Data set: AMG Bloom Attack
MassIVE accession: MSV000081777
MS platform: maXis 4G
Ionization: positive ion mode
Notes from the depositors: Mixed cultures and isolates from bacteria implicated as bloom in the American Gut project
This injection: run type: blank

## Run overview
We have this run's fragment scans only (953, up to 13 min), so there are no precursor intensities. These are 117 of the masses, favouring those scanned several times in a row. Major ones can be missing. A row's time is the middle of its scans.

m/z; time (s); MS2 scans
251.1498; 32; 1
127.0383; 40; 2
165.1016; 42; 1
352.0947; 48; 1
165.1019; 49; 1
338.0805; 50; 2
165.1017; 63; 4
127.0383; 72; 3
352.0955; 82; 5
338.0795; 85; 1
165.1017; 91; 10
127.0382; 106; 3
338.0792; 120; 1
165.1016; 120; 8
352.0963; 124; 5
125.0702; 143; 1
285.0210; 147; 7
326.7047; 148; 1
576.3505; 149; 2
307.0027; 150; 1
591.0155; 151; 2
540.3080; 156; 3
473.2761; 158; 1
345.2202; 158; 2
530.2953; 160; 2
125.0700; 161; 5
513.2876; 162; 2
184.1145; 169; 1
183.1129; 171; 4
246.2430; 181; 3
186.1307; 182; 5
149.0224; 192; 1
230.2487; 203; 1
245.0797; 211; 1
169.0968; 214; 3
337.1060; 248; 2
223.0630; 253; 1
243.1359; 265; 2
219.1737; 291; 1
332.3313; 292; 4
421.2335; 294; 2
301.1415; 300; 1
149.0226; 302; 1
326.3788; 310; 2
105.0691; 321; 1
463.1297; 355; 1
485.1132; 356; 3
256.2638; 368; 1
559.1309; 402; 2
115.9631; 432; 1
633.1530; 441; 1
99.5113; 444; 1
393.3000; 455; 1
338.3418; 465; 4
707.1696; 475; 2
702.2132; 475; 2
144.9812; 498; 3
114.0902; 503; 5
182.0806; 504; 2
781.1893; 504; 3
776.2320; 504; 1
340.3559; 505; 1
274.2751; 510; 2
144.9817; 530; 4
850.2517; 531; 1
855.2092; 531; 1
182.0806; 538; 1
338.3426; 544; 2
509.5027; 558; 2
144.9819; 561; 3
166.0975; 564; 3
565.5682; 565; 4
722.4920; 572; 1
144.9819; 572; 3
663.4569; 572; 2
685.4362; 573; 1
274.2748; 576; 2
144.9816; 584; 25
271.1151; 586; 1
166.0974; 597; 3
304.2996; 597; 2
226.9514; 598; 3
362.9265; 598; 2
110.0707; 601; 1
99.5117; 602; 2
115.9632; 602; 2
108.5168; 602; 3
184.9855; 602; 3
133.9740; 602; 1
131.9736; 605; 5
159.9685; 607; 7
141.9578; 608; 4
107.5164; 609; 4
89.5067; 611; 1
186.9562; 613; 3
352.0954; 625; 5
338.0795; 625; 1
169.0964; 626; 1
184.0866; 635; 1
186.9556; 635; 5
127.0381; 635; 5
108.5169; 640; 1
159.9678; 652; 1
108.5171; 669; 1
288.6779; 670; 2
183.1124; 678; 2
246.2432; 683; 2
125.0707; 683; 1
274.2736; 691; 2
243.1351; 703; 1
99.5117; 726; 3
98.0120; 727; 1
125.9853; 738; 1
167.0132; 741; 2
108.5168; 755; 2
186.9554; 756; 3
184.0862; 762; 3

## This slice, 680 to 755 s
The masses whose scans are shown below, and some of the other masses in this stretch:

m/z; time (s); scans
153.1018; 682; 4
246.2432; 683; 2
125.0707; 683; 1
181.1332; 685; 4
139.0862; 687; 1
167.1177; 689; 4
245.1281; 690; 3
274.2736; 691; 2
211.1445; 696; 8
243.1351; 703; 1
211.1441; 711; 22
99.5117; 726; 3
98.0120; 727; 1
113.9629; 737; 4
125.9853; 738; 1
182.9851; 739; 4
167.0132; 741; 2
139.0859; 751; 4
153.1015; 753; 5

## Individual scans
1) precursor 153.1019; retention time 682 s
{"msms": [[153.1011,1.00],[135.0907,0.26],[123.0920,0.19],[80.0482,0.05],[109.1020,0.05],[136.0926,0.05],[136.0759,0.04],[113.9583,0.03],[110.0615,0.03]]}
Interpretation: The ion is C8H13N2O+.
Peaks:
- 80.0482: C5H6N+ loss of C3H7NO
- 123.0920: C7H11N2+ loss of CH2O
- 135.0907: C8H11N2+ loss of H2O
- 136.0759: C8H10NO+ loss of NH3
- 153.1011: precursor

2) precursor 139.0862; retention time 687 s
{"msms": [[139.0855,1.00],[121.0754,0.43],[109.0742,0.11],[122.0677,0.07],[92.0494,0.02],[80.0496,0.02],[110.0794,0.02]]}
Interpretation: The ion is C7H11N2O+.
Peaks:
- 80.0496: C5H6N+ loss of C2H5NO
- 92.0494: C6H6N+ loss of CH5NO
- 109.0742: C6H9N2+ loss of CH2O
- 121.0754: C7H9N2+ loss of H2O
- 139.0855: precursor

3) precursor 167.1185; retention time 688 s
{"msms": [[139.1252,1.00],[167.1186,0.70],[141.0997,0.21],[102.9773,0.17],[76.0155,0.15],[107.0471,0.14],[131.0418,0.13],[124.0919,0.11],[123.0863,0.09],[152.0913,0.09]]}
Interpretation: The ion is C9H15N2O+. This scan alone may not settle the call.

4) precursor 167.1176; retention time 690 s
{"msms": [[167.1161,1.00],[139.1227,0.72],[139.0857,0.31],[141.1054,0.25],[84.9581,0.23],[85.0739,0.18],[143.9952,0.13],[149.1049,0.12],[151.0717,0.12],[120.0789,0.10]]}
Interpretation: Ion formula probably C9H15N2O+.

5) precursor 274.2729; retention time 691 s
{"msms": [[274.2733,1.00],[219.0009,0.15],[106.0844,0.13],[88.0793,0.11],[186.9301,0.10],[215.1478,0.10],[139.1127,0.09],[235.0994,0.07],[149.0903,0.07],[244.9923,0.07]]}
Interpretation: The ion is C16H36NO2+. This scan alone may not settle the call.

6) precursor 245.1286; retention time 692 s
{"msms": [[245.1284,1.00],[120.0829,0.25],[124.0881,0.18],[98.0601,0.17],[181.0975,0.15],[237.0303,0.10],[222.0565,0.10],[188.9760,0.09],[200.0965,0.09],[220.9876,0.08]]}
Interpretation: The ion is C14H17N2O2+. This scan alone may not settle the call.

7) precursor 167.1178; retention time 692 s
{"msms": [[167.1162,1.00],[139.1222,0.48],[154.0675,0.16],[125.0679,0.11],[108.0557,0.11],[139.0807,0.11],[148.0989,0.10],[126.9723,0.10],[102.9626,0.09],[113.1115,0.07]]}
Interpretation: Ion formula probably C9H15N2O+. This scan alone may not settle the call.

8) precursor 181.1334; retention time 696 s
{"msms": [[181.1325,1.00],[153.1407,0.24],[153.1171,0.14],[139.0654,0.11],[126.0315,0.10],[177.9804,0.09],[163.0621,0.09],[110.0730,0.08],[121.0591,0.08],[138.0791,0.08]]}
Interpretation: Ion formula probably C10H17N2O+. This scan alone may not settle the call.

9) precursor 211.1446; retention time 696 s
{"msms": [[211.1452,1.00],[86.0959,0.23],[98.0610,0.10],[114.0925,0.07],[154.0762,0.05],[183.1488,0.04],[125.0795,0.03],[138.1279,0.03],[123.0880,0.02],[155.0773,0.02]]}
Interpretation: [M+H]+ of C11H18N2O2; a weak lead is Cyclo(proline-leucine), CC(C)CC1NC(=O)C2CCCN2C1=O or something close to it. Class: Carboxylic acids and derivatives.
Structure candidates for C11H18N2O2 [M+H]+, most likely first:
- Cyclo(proline-leucine), CC(C)CC1NC(=O)C2CCCN2C1=O, p=0.32
- CCCCC1NC(=O)C2CCCN2C1=O, p=0.07
- none of these, p=0.61
Peaks:
- 86.0959: C5H12N+
- 98.0610: C5H8NO+
- 114.0925: C6H12NO+ loss of C5H7NO
- 138.1279: C9H16N+ loss of C2H3NO2
- 183.1488: C10H19N2O+ loss of CO
- 211.1452: precursor

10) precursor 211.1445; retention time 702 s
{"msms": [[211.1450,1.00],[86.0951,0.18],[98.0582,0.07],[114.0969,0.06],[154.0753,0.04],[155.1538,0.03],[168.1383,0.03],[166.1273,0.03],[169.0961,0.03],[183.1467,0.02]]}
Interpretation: The ion is C11H19N2O2+.
Structure candidates for C11H18N2O2 [M+H]+, most likely first:
- Cyclo(proline-leucine), CC(C)CC1NC(=O)C2CCCN2C1=O, p=0.15
- CCCCC1NC(=O)C2CCCN2C1=O, p=0.11
- none of these, p=0.74
Peaks:
- 86.0951: C5H12N+
- 98.0582: C5H8NO+
- 155.1538: C9H19N2+ loss of C2O2
- 168.1383: C10H18NO+ loss of HNCO
- 169.0961: C8H13N2O2+ loss of C3H6
- 211.1450: precursor

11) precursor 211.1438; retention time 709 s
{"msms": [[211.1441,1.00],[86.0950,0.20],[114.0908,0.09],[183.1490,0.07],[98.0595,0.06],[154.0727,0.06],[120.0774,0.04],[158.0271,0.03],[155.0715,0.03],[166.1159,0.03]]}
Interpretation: [M+H]+ of C11H18N2O2; a weak lead is Cyclo(proline-leucine), CC(C)CC1NC(=O)C2CCCN2C1=O or something close to it. Class: Carboxylic acids and derivatives.
Structure candidates for C11H18N2O2 [M+H]+, most likely first:
- Cyclo(proline-leucine), CC(C)CC1NC(=O)C2CCCN2C1=O, p=0.44
- CCCCC1NC(=O)C2CCCN2C1=O, p=0.12
- none of these, p=0.44
Peaks:
- 86.0950: C5H12N+
- 98.0595: C5H8NO+
- 114.0908: C6H12NO+ loss of C5H7NO
- 183.1490: C10H19N2O+ loss of CO
- 211.1441: precursor

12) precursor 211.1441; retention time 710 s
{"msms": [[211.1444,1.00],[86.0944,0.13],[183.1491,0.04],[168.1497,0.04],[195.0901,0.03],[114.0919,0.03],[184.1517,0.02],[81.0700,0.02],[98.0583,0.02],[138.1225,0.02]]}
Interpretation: The ion is C11H19N2O2+.

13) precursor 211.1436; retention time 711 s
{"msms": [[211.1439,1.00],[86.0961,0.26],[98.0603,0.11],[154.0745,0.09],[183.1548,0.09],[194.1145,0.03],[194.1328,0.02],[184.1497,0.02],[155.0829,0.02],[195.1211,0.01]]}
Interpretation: [M+H]+ of C11H18N2O2; a weak lead is Cyclo(proline-leucine), CC(C)CC1NC(=O)C2CCCN2C1=O or something close to it. Class: Carboxylic acids and derivatives.
Structure candidates for C11H18N2O2 [M+H]+, most likely first:
- Cyclo(proline-leucine), CC(C)CC1NC(=O)C2CCCN2C1=O, p=0.13
- none of these, p=0.87
Peaks:
- 86.0961: C5H12N+
- 98.0603: C5H8NO+
- 211.1439: precursor

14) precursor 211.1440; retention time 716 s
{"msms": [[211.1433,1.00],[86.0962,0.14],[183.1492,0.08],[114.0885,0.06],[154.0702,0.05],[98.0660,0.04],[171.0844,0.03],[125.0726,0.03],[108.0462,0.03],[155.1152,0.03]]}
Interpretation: [M+H]+ of C11H18N2O2; a weak lead is Cyclo(proline-leucine), CC(C)CC1NC(=O)C2CCCN2C1=O or something close to it.

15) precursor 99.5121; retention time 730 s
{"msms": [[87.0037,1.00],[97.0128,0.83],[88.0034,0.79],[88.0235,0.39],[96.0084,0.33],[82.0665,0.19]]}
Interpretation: Formula: undetermined. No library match.

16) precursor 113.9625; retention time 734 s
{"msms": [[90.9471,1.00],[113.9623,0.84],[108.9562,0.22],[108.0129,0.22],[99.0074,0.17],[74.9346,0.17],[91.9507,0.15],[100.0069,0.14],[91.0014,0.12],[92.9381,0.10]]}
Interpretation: Likely inorganic or metal-containing ion.

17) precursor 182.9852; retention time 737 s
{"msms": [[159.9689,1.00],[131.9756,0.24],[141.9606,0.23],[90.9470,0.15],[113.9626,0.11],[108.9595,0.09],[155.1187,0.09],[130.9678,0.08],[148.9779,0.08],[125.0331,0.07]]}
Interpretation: Likely inorganic or metal-containing ion. This scan alone may not settle the call.

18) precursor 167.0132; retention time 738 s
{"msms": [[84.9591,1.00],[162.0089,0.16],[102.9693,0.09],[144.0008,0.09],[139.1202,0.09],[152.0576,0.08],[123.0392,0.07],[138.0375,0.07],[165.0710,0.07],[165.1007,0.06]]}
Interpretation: Reads as calcium adduct ion (CaC5H7N2O2+). This scan alone may not settle the call.

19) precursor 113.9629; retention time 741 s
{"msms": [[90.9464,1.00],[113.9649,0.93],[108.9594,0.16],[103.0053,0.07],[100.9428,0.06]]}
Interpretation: Reads as iron adduct ion (FeC2H4NO+). This scan alone may not settle the call.

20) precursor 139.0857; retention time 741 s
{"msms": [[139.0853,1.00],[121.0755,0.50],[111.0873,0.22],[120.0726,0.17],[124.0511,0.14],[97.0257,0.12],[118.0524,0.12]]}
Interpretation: The ion is C7H11N2O+. This scan alone may not settle the call.

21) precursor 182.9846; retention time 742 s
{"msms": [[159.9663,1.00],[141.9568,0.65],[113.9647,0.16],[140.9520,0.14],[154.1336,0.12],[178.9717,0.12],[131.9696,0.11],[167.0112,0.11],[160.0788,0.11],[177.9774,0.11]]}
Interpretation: Likely inorganic or metal-containing ion. This scan alone may not settle the call.

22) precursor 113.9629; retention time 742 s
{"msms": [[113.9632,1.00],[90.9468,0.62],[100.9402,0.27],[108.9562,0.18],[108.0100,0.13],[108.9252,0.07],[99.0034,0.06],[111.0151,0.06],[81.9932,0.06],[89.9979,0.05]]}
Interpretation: Reads as iron adduct ion (FeC2H4NO+). This scan alone may not settle the call.

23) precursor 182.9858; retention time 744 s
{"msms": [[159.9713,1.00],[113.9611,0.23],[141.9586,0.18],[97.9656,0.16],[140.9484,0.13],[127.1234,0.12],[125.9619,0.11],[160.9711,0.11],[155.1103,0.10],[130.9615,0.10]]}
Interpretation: Likely inorganic or metal-containing ion. This scan alone may not settle the call.

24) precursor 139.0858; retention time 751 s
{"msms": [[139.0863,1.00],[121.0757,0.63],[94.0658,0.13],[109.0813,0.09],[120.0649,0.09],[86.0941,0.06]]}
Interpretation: Likely formula C7H10N2O ([M+H]+, ion C7H11N2O+).
Peaks:
- 94.0658: C6H8N+ loss of CH3NO
- 121.0757: C7H9N2+ loss of H2O
- 139.0863: precursor

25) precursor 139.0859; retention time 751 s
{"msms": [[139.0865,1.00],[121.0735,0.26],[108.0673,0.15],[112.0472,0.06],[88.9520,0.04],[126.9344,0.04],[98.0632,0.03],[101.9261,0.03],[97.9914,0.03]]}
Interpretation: The ion is C7H11N2O+. This scan alone may not settle the call.

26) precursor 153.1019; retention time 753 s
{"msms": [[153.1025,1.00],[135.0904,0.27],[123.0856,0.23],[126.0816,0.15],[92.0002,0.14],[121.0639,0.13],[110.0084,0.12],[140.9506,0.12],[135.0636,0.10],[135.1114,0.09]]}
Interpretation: Ion formula probably C8H13N2O+. This scan alone may not settle the call.

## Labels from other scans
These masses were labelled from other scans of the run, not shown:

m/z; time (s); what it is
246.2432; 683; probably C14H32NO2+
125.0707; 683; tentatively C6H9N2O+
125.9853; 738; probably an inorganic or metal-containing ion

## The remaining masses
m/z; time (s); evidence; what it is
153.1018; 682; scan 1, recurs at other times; C8H13N2O+ (perhaps background, or a peak's tail)
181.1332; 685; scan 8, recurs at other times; tentatively C10H17N2O+ (perhaps background, or a peak's tail)
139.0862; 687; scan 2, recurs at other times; C7H11N2O+ (perhaps background, or a peak's tail)
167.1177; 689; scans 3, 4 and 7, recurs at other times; probably C9H15N2O+ (perhaps background, or a peak's tail)
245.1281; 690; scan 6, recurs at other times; probably C14H17N2O2+ (perhaps background, or a peak's tail)
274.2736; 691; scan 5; probably C16H36NO2+
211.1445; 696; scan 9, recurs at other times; tentatively Cyclo(proline-leucine) or an isomer, C11H18N2O2 [M+H]+ (perhaps background, or a peak's tail)
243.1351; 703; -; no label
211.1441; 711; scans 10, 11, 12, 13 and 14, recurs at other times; tentatively Cyclo(proline-leucine) or an isomer, C11H18N2O2 [M+H]+ (perhaps background, or a peak's tail)
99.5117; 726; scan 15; no label
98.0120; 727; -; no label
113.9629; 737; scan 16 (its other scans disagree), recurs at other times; probably an inorganic or metal-containing ion (perhaps background, or a peak's tail)
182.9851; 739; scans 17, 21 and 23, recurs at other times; probably an inorganic or metal-containing ion (perhaps background, or a peak's tail)
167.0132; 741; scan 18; probably a calcium adduct ion
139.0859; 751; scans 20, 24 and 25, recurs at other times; probably C7H10N2O [M+H]+ (perhaps background, or a peak's tail)
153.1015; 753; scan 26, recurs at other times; tentatively C8H13N2O+ (perhaps background, or a peak's tail)